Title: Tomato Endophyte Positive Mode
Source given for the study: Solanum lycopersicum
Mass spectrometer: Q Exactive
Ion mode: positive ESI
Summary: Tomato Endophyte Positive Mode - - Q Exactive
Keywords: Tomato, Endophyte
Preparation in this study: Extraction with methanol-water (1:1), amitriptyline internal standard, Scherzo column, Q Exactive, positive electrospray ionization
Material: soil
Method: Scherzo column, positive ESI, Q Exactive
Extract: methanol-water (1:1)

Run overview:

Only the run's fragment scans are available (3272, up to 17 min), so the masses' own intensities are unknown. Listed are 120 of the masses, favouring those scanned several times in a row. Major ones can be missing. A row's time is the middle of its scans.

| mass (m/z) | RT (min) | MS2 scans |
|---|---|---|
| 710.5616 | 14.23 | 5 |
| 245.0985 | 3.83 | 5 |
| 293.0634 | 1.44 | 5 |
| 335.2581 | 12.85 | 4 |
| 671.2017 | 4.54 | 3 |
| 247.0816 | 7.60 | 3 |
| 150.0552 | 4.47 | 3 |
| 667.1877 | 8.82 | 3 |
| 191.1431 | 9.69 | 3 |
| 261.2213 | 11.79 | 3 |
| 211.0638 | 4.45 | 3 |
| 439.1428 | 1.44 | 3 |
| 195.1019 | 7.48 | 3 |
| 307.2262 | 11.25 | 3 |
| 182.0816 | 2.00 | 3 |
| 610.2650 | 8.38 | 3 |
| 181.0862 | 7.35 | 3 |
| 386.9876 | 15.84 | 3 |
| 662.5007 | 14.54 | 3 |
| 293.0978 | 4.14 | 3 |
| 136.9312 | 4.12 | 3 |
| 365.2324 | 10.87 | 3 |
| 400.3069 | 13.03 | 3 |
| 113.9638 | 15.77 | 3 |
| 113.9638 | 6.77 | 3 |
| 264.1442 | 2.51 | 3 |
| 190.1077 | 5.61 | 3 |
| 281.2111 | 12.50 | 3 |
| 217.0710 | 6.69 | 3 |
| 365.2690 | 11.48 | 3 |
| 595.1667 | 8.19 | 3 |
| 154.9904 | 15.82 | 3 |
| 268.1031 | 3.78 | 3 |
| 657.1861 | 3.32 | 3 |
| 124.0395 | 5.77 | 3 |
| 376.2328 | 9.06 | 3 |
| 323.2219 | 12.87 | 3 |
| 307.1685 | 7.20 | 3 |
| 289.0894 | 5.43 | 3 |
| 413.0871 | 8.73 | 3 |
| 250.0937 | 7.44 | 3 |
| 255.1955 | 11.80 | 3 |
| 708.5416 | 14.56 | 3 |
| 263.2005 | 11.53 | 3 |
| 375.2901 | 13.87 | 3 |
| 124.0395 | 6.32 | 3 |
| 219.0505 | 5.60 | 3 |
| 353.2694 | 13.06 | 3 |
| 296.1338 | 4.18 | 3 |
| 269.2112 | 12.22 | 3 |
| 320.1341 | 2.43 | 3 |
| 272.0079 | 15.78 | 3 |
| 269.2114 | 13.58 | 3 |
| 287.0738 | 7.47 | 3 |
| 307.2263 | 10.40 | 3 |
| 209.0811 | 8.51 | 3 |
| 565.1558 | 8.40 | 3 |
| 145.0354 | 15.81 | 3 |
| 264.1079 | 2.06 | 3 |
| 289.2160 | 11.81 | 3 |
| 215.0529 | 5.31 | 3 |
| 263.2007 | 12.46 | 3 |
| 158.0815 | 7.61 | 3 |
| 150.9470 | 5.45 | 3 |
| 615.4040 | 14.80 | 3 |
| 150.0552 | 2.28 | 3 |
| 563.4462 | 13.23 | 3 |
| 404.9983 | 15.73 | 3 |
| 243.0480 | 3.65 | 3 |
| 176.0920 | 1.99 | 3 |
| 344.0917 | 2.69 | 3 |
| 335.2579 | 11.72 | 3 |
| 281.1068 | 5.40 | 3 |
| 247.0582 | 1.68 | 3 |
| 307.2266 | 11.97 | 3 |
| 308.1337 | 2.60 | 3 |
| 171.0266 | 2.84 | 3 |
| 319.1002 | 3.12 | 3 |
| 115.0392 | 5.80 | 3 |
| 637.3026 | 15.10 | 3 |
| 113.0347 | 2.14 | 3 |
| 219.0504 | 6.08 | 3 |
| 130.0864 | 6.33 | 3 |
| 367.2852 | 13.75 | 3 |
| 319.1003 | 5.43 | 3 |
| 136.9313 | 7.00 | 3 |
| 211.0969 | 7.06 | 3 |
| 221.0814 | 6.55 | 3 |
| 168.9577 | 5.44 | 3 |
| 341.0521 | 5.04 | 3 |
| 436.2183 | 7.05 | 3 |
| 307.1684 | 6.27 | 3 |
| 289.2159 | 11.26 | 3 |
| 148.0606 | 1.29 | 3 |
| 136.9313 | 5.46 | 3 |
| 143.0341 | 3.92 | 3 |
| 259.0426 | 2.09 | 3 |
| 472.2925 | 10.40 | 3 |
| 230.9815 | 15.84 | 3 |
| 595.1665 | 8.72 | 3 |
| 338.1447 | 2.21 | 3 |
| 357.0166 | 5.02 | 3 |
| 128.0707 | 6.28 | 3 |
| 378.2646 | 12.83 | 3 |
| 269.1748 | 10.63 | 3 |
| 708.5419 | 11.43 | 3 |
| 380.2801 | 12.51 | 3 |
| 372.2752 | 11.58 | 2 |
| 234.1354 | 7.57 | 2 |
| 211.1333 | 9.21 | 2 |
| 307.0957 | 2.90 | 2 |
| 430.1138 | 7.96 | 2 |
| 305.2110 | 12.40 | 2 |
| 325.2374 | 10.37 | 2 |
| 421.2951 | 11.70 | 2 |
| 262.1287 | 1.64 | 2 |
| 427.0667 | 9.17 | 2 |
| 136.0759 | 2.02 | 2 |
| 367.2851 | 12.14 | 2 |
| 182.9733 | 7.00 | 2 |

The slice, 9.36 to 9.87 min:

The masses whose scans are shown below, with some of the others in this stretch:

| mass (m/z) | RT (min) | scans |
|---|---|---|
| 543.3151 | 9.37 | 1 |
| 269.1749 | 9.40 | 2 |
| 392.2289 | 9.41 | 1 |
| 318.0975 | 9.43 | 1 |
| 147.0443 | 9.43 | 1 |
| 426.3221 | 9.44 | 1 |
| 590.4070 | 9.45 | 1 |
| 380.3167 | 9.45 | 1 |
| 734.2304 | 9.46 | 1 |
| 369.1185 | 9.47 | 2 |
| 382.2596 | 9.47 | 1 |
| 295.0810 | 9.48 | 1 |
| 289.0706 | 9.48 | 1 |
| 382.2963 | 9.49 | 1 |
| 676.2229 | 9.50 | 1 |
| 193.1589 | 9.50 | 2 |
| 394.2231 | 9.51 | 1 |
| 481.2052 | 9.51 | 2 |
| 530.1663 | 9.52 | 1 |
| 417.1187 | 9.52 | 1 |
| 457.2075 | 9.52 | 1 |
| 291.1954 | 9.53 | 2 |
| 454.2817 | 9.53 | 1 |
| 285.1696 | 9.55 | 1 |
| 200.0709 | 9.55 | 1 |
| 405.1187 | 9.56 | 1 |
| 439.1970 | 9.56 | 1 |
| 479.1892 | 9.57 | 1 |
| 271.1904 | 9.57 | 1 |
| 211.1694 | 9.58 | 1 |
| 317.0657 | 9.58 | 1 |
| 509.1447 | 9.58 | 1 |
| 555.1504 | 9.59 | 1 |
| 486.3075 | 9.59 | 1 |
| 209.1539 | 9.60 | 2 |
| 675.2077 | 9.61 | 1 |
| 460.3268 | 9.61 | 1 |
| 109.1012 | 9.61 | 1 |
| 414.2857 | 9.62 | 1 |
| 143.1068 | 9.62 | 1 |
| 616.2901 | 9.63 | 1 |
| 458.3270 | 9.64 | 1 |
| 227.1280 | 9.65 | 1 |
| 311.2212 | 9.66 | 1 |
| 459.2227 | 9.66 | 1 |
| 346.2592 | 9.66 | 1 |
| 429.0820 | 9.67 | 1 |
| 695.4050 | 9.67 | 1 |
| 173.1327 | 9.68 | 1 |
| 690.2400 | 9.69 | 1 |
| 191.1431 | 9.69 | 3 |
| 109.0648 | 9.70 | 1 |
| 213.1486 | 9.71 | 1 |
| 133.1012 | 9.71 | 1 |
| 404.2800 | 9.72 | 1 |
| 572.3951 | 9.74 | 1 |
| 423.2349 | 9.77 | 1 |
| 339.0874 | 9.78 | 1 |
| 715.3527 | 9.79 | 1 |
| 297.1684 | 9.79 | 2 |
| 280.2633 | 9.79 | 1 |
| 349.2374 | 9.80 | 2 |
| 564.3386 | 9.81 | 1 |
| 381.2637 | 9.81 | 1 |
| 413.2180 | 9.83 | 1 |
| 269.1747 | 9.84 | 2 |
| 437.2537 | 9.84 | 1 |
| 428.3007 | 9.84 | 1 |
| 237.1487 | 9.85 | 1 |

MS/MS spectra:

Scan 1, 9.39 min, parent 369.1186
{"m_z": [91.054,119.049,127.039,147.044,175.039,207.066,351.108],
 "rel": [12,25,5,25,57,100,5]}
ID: Ion formula C17H21O9+; adduct and structure open.
Peak assignments:
91.054 C7H7+
119.049 C8H7O+
127.039 C6H7O3+
147.044 C9H7O2+
175.039 C10H7O3+
207.066 C11H11O4+
351.108 C17H19O8+

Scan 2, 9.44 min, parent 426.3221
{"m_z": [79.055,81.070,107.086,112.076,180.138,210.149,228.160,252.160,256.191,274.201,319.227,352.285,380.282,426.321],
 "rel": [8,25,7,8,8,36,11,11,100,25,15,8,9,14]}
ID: Ion formula probably C24H44NO5+.
Peak assignments:
79.055 C6H7+
81.070 C6H9+
107.086 C8H11+
112.076 C6H10NO+
180.138 C11H18NO+
210.149 C12H20NO2+
228.160 C12H22NO3+
252.160 C14H22NO3+
256.191 C14H26NO3+
274.201 C14H28NO4+
352.285 C21H38NO3+
380.282 C22H38NO4+
426.321 C24H44NO5+ precursor

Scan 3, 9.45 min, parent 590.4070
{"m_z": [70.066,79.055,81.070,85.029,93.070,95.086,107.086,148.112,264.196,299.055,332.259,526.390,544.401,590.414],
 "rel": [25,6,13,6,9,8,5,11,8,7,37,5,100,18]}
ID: Losses from the precursor: CH2O2 to 544.401. Ranked ion formulas (unconfirmed): C34H56NO7+ 0.78. Under C34H56NO7+: fragment formulas: 544.401 C33H54NO5+, 526.390 C33H52NO4+, 332.259 C21H34NO2+, 264.196 C16H26NO2+, 148.112 C10H14N+, 107.086 C8H11+, 95.086 C7H11+, 93.070 C7H9+, 85.029 C4H5O2+, 81.070 C6H9+, 79.055 C6H7+, 70.066 C4H8N+. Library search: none.

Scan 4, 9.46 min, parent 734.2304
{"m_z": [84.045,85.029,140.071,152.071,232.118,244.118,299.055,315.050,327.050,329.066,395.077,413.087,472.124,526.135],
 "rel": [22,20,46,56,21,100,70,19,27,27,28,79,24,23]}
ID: Likely formula C34H39NO17 ([M+H]+, ion C34H40NO17+).
Peak assignments:
84.045 C4H6NO+
85.029 C4H5O2+
140.071 C7H10NO2+
152.071 C8H10NO2+
232.118 C10H18NO5+
244.118 C11H18NO5+
299.055 C16H11O6+
315.050 C16H11O7+
327.050 C17H11O7+
329.066 C17H13O7+
395.077 C21H15O8+
413.087 C21H17O9+
472.124 C23H22NO10+
526.135 C26H24NO11+

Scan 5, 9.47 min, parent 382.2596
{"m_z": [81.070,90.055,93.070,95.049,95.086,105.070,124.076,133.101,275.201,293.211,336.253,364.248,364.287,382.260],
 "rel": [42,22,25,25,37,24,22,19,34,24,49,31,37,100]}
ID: Ion formula probably C21H36NO5+.
Peak assignments:
81.070 C6H9+
90.055 C3H8NO2+
93.070 C7H9+
95.049 C6H7O+
95.086 C7H11+
105.070 C8H9+
124.076 C7H10NO+
275.201 C18H27O2+
293.211 C18H29O3+
336.253 C20H34NO3+
364.248 C21H34NO4+
382.260 C21H36NO5+ precursor

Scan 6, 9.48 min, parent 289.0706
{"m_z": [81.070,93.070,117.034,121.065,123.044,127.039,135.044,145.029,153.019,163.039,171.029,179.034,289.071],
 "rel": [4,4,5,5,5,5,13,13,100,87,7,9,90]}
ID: Likely formula C15H12O6 ([M+H]+, ion C15H13O6+).
Peak assignments:
93.070 C7H9+
117.034 C8H5O+
121.065 C8H9O+
123.044 C7H7O2+
127.039 C6H7O3+
135.044 C8H7O2+
145.029 C9H5O2+
153.019 C7H5O4+
163.039 C9H7O3+
171.029 C7H7O5+
179.034 C9H7O4+
289.071 C15H13O6+ precursor
Candidates for C15H12O6 [M+H]+, with the chance of each:
0.08 Eriodictyol, O=C1CC(c2ccc(O)c(O)c2)Oc2cc(O)cc(O)c21
0.05 2',3,4,4',6'-pentahydroxychalcone, O=C(C=Cc1ccc(O)c(O)c1)c1c(O)cc(O)cc1O
0.87 other

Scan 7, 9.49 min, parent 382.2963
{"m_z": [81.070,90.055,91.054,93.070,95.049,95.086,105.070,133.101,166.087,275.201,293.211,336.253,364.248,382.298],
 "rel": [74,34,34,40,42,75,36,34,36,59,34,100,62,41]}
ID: Ion formula C22H40NO4+; adduct and structure open. This scan alone may not settle the call.
Peak assignments:
81.070 C6H9+
90.055 C3H8NO2+
91.054 C7H7+
93.070 C7H9+
95.049 C6H7O+
95.086 C7H11+
105.070 C8H9+
166.087 C9H12NO2+
293.211 C18H29O3+
336.253 C20H34NO3+
382.298 C22H40NO4+ precursor

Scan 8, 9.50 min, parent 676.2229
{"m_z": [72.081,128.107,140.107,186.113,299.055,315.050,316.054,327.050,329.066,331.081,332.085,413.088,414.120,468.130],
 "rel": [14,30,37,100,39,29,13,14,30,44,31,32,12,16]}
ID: Ion formula probably C32H38NO15+.
Peak assignments:
72.081 C4H10N+
128.107 C7H14NO+
140.107 C8H14NO+
186.113 C9H16NO3+
299.055 C16H11O6+
315.050 C16H11O7+
327.050 C17H11O7+
329.066 C17H13O7+
331.081 C17H15O7+
413.088 C21H17O9+
414.120 C21H20NO8+
468.130 C24H22NO9+

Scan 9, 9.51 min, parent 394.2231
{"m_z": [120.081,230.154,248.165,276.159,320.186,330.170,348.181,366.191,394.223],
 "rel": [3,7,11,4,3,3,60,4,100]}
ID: Losses from the precursor: C2H6O to 348.181, C6H10O4 to 248.165. Ranked ion formulas (unconfirmed): C21H32NO6+ 0.86. Under C21H32NO6+: assigned product ions: 366.191 C19H28NO6+, 348.181 C19H26NO5+, 330.170 C19H24NO4+, 320.186 C18H26NO4+, 276.159 C16H22NO3+, 248.165 C15H22NO2+, 230.154 C15H20NO+. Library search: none.

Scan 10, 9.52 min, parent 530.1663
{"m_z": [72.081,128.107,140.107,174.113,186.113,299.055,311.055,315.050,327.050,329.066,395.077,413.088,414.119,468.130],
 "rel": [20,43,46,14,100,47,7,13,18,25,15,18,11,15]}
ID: Ranked ion formulas (unconfirmed): C26H28NO11+ 0.80. Under C26H28NO11+: assigned product ions: 468.130 C24H22NO9+, 414.119 C21H20NO8+, 413.088 C21H17O9+, 395.077 C21H15O8+, 329.066 C17H13O7+, 327.050 C17H11O7+, 315.050 C16H11O7+, 311.055 C17H11O6+, 299.055 C16H11O6+, 186.113 C9H16NO3+, 174.113 C8H16NO3+. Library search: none.

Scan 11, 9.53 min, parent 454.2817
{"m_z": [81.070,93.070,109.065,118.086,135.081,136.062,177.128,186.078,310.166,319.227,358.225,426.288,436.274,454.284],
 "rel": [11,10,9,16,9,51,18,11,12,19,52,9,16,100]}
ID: Losses from the precursor: CO to 426.288. Ranked ion formulas (unconfirmed): C25H36N5O3+ 0.61. Top candidate: [M+H]+ of C25H35N5O3. Under C25H36N5O3+: peaks explained: 426.288 C24H36N5O2+, 358.225 C19H28N5O2+, 319.227 C20H31O3+, 310.166 C17H20N5O+, 186.078 C9H8N5+, 177.128 C12H17O+, 136.062 C5H6N5+, 135.081 C9H11O+, 118.086 C5H12NO2+, 109.065 C7H9O+, 93.070 C7H9+, 81.070 C6H9+. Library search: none.

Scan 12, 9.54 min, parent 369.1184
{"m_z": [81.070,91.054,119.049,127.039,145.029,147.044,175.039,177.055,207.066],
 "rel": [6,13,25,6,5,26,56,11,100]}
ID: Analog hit: Sinapoyl malate | COc1cc(C=CC(=O)OC(CC(=O)O)C(=O)O)cc(OC)c1O | [M+H]+ | delta +28.0313 | +C2H4. So [M+H]+ of C17H20O9. The link is tentative.
Peak assignments:
91.054 C7H7+
119.049 C8H7O+
147.044 C9H7O2+
175.039 C10H7O3+
177.055 C10H9O3+
207.066 C11H11O4+

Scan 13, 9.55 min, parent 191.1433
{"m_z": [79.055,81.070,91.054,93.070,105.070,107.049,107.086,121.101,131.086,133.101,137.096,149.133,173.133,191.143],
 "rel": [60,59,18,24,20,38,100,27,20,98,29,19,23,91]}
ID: Ion formula C13H19O+; adduct and structure open.
Peak assignments:
79.055 C6H7+
81.070 C6H9+
91.054 C7H7+
93.070 C7H9+
105.070 C8H9+
107.049 C7H7O+
107.086 C8H11+
131.086 C10H11+
137.096 C9H13O+
149.133 C11H17+
173.133 C13H17+
191.143 C13H19O+ precursor

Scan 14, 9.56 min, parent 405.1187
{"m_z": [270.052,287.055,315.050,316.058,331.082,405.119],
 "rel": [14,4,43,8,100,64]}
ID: Likely formula C20H20O9 ([M+H]+, ion C20H21O9+).
Peak assignments:
270.052 C15H10O5+•
287.055 C15H11O6+
315.050 C16H11O7+
331.082 C17H15O7+
405.119 C20H21O9+ precursor

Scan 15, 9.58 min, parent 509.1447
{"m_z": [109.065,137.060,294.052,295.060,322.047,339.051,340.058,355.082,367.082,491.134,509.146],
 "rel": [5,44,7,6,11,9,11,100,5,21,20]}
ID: Ion formula C27H25O10+; adduct and structure open.
Peak assignments:
109.065 C7H9O+
137.060 C8H9O2+
295.060 C17H11O5+
322.047 C18H10O6+•
339.051 C18H11O7+
340.058 C18H12O7+•
355.082 C19H15O7+
367.082 C20H15O7+
491.134 C27H23O9+
509.146 C27H25O10+ precursor

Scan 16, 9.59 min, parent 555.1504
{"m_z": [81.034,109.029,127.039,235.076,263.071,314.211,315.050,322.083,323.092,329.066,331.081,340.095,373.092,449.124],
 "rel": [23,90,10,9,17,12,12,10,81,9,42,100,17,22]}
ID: Ranked ion formulas (unconfirmed): C28H27O12+ 0.84. Top candidate: [M+H]+ of C28H26O12. Under C28H27O12+: assigned ions: 449.124 C25H21O8+, 373.092 C19H17O8+, 331.081 C17H15O7+, 329.066 C17H13O7+, 323.092 C19H15O5+, 315.050 C16H11O7+, 263.071 C17H11O3+, 235.076 C16H11O2+, 127.039 C6H7O3+, 109.029 C6H5O2+, 81.034 C5H5O+. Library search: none.

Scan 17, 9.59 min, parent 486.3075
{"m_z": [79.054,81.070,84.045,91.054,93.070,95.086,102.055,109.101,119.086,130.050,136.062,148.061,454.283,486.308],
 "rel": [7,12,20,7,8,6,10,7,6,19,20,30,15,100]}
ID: Losses from the precursor: CH4O to 454.283. Fragments with one fitting formula: 148.061 C5H10NO4+, 136.062 C5H6N5+, 130.050 C5H8NO3+, 119.086 C9H11+, 109.101 C8H13+, 102.055 C4H8NO2+, 95.086 C7H11+, 93.070 C7H9+, 91.054 C7H7+, 84.045 C4H6NO+, 81.070 C6H9+, 79.054 C6H7+. Commonly read as 136.062 (protonated adenine), 91.054 (benzyl or tropylium), 84.045 (glutamate or glutamine fragment), though other structures fit. Ranked ion formulas (unconfirmed): C26H40N5O4+ 0.16. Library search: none.

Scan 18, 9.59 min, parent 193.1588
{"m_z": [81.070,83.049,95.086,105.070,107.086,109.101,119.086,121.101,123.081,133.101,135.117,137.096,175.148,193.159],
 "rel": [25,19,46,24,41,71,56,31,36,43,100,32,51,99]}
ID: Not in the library, but it fragments like b-Caryophyllene oxide (C=C1CCC2OC2(C)CCC2C1CC2(C)C) offset by -28.0313 = -C2H4. Ion C13H21O+, neutral C13H20O. Treat the relationship as a lead only.
Peak assignments:
81.070 C6H9+
83.049 C5H7O+
95.086 C7H11+
105.070 C8H9+
107.086 C8H11+
109.101 C8H13+
119.086 C9H11+
123.081 C8H11O+
135.117 C10H15+
137.096 C9H13O+
175.148 C13H19+
193.159 C13H21O+ precursor

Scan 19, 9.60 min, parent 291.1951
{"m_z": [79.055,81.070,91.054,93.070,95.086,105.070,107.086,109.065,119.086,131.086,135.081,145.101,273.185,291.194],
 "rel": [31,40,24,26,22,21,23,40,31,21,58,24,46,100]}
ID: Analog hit: Rupestonic acid | C=C(C(=O)O)C1CCC(C)C2CC(=O)C(C)=C2C1 | [M+H]+ | delta +42.0470 | +C3H6. Formula C18H26O3, [M+H]+. The scaffold is a hypothesis.
Peak assignments:
79.055 C6H7+
81.070 C6H9+
91.054 C7H7+
93.070 C7H9+
95.086 C7H11+
105.070 C8H9+
107.086 C8H11+
109.065 C7H9O+
119.086 C9H11+
131.086 C10H11+
135.081 C9H11O+
145.101 C11H13+
273.185 C18H25O2+
291.194 C18H27O3+ precursor

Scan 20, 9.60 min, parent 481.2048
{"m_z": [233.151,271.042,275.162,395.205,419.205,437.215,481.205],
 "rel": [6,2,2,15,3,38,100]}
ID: Likely formula C22H34O10 ([M+Na]+, ion C22H34NaO10+).
Peak assignments:
233.151 C13H22NaO2+
271.042 C9H12NaO8+
275.162 C15H24NaO3+
395.205 C19H32NaO7+
419.205 C21H32NaO7+
437.215 C21H34NaO8+
481.205 C22H34NaO10+ precursor
Candidates for C22H34O10 [M+Na]+, with the chance of each:
0.35 CC1=CC(=O)CC(C)(C)C1CCC(C)OC1OC(COC(=O)CC(=O)O)C(O)C(O)C1O
0.65 other

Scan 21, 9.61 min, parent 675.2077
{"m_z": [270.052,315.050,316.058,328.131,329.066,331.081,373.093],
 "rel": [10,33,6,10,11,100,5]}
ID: Ion formula probably C36H35O13+.
Peak assignments:
270.052 C15H10O5+•
315.050 C16H11O7+
328.131 C19H20O5+•
329.066 C17H13O7+
331.081 C17H15O7+
373.093 C19H17O8+

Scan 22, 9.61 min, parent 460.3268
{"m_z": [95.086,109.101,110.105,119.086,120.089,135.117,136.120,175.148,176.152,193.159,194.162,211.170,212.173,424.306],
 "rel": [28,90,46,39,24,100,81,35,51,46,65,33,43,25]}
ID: Ion formula probably C24H46NO7+.
Peak assignments:
95.086 C7H11+
109.101 C8H13+
119.086 C9H11+
135.117 C10H15+
175.148 C13H19+
193.159 C13H21O+
211.170 C13H23O2+
424.306 C24H42NO5+

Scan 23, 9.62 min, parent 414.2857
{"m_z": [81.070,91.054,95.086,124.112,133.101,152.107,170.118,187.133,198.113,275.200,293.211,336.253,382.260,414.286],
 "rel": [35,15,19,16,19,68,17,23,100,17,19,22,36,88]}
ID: Losses from the precursor: CH4O to 382.260. Ranked ion formulas (unconfirmed): C22H40NO6+ 0.83. Under C22H40NO6+: assigned ions: 382.260 C21H36NO5+, 336.253 C20H34NO3+, 293.211 C18H29O3+, 198.113 C10H16NO3+, 187.133 C10H19O3+, 170.118 C9H16NO2+, 152.107 C9H14NO+, 95.086 C7H11+, 91.054 C7H7+, 81.070 C6H9+. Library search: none.

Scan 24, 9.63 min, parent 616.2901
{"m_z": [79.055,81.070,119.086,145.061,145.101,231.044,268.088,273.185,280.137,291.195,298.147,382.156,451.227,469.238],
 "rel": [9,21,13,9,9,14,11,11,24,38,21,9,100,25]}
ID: Ion formula probably C28H46N3O10S+. This scan alone may not settle the call.
Peak assignments:
79.055 C6H7+
81.070 C6H9+
119.086 C9H11+
145.061 C5H9N2O3+
145.101 C11H13+
268.088 C18H10N3+
273.185 C18H25O2+
280.137 C15H22NO2S+
291.195 C18H27O3+
451.227 C23H35N2O5S+
469.238 C23H37N2O6S+

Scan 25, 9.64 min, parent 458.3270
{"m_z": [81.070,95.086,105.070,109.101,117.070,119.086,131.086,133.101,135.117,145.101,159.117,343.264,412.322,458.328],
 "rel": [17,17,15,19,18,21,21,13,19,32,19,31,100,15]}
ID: Ion formula C28H44NO4+; adduct and structure open.
Peak assignments:
81.070 C6H9+
95.086 C7H11+
105.070 C8H9+
109.101 C8H13+
117.070 C9H9+
119.086 C9H11+
131.086 C10H11+
135.117 C10H15+
145.101 C11H13+
159.117 C12H15+
343.264 C23H35O2+
412.322 C27H42NO2+
458.328 C28H44NO4+ precursor

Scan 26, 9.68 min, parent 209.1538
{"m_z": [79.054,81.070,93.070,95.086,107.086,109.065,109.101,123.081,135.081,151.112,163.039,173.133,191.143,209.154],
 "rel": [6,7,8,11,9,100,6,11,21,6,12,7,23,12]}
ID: Ion formula C13H21O2+; adduct and structure open.
Peak assignments:
79.054 C6H7+
81.070 C6H9+
93.070 C7H9+
95.086 C7H11+
107.086 C8H11+
109.065 C7H9O+
109.101 C8H13+
123.081 C8H11O+
135.081 C9H11O+
151.112 C10H15O+
173.133 C13H17+
191.143 C13H19O+
209.154 C13H21O2+ precursor

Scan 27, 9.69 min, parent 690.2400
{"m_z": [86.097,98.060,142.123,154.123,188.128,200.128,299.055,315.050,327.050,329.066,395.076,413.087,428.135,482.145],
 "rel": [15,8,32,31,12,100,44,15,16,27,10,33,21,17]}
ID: Ranked ion formulas (unconfirmed): C33H40NO15+ 0.69. Under C33H40NO15+: fragments: 482.145 C25H24NO9+, 428.135 C22H22NO8+, 413.087 C21H17O9+, 395.076 C21H15O8+, 329.066 C17H13O7+, 327.050 C17H11O7+, 315.050 C16H11O7+, 299.055 C16H11O6+, 200.128 C10H18NO3+, 188.128 C9H18NO3+, 154.123 C9H16NO+. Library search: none.

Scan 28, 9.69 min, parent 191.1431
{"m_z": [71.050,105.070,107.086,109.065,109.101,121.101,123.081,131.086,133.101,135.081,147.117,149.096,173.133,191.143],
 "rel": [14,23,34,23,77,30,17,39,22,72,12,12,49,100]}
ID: Ion formula C13H19O+; adduct and structure open.
Peak assignments:
71.050 C4H7O+
105.070 C8H9+
107.086 C8H11+
109.065 C7H9O+
109.101 C8H13+
123.081 C8H11O+
131.086 C10H11+
135.081 C9H11O+
147.117 C11H15+
149.096 C10H13O+
173.133 C13H17+
191.143 C13H19O+ precursor

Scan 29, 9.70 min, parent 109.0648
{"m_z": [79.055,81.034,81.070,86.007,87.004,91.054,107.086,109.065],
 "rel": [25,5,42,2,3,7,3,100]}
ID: Ion formula C7H9O+; adduct and structure open.
Peak assignments:
79.055 C6H7+
81.034 C5H5O+
81.070 C6H9+
91.054 C7H7+
109.065 C7H9O+ precursor

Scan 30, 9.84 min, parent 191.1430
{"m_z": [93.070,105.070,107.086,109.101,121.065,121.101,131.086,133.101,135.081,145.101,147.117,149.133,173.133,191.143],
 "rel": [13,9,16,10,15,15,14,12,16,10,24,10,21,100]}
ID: Ion formula C13H19O+; adduct and structure open.
Peak assignments:
93.070 C7H9+
105.070 C8H9+
107.086 C8H11+
109.101 C8H13+
121.065 C8H9O+
131.086 C10H11+
135.081 C9H11O+
145.101 C11H13+
147.117 C11H15+
149.133 C11H17+
173.133 C13H17+
191.143 C13H19O+ precursor

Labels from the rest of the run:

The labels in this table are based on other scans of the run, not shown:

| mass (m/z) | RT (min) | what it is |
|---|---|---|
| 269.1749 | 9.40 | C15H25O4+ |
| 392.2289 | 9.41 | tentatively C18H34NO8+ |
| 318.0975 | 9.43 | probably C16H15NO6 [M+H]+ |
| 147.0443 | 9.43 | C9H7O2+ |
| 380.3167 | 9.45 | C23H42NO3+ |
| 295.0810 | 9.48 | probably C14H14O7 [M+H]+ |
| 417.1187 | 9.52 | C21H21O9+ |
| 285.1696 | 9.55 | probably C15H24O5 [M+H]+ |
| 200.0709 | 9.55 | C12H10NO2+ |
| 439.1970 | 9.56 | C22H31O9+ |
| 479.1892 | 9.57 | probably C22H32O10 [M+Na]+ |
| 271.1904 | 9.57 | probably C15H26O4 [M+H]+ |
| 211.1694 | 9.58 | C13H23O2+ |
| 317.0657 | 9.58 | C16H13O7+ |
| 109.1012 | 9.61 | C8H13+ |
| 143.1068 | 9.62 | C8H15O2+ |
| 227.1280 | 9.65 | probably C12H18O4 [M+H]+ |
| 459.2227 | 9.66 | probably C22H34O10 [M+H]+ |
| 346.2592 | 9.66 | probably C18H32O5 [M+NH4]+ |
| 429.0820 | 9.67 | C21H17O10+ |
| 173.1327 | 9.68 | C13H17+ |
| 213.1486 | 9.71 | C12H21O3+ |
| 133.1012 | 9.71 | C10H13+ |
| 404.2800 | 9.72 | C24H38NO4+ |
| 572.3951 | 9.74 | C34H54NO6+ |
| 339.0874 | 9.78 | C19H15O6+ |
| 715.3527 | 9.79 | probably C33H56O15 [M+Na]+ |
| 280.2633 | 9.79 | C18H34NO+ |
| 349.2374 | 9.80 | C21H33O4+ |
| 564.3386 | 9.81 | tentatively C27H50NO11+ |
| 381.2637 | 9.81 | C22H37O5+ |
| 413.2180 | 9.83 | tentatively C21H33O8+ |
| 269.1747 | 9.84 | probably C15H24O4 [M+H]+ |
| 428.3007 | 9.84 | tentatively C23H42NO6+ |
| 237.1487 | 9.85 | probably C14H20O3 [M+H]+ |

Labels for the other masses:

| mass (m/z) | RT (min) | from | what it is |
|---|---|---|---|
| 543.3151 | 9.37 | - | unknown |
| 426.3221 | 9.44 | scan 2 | tentatively C24H44NO5+ |
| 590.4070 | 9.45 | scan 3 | unknown |
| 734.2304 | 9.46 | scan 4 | probably C34H39NO17 [M+H]+ |
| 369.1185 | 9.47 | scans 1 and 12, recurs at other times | probably C17H20O9 [M+H]+ (perhaps background, or a peak's tail) |
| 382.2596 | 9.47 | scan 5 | tentatively C21H36NO5+ |
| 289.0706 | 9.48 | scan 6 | probably C15H12O6 [M+H]+ |
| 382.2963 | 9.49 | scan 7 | probably C22H40NO4+ |
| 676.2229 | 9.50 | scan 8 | tentatively C32H38NO15+ |
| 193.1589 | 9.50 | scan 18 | C13H21O+ |
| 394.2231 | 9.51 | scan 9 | unknown |
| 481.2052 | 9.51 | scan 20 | probably C22H34O10 [M+Na]+ |
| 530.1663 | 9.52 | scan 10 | unknown |
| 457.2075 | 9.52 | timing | probably [M+H]+ of the molecule that gives 479.1892 (C22H32O10) |
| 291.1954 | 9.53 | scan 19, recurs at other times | probably C18H26O3 [M+H]+ (perhaps background, or a peak's tail) |
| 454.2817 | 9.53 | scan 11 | unknown |
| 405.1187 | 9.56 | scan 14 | probably C20H20O9 [M+H]+ |
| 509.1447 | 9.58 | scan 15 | C27H25O10+ |
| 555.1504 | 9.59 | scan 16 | unknown |
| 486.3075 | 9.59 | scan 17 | unknown |
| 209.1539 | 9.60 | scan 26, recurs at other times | C13H21O2+ (perhaps background, or a peak's tail) |
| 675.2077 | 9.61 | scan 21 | tentatively C36H35O13+ |
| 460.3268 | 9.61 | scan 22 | tentatively C24H46NO7+ |
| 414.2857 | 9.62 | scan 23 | unknown |
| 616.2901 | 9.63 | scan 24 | tentatively C28H46N3O10S+ |
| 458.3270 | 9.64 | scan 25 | C28H44NO4+ |
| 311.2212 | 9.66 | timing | probably [M+H-H2O]+ of the molecule that gives 346.2592 (C18H32O5) |
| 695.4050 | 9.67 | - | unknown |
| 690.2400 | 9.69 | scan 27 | unknown |
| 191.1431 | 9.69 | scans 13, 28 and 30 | C13H19O+ |
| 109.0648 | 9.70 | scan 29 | C7H9O+ |
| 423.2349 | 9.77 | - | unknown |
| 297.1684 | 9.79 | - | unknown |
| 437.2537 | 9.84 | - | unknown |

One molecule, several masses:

- At 9.57 min, 2 masses probably come from one molecule, C22H32O10: 479.1892 [M+Na]+ and 457.2075 [M+H]+.
- At 9.66 min, 2 masses probably come from one molecule, C18H32O5: 346.2592 [M+NH4]+ and 311.2212 [M+H-H2O]+.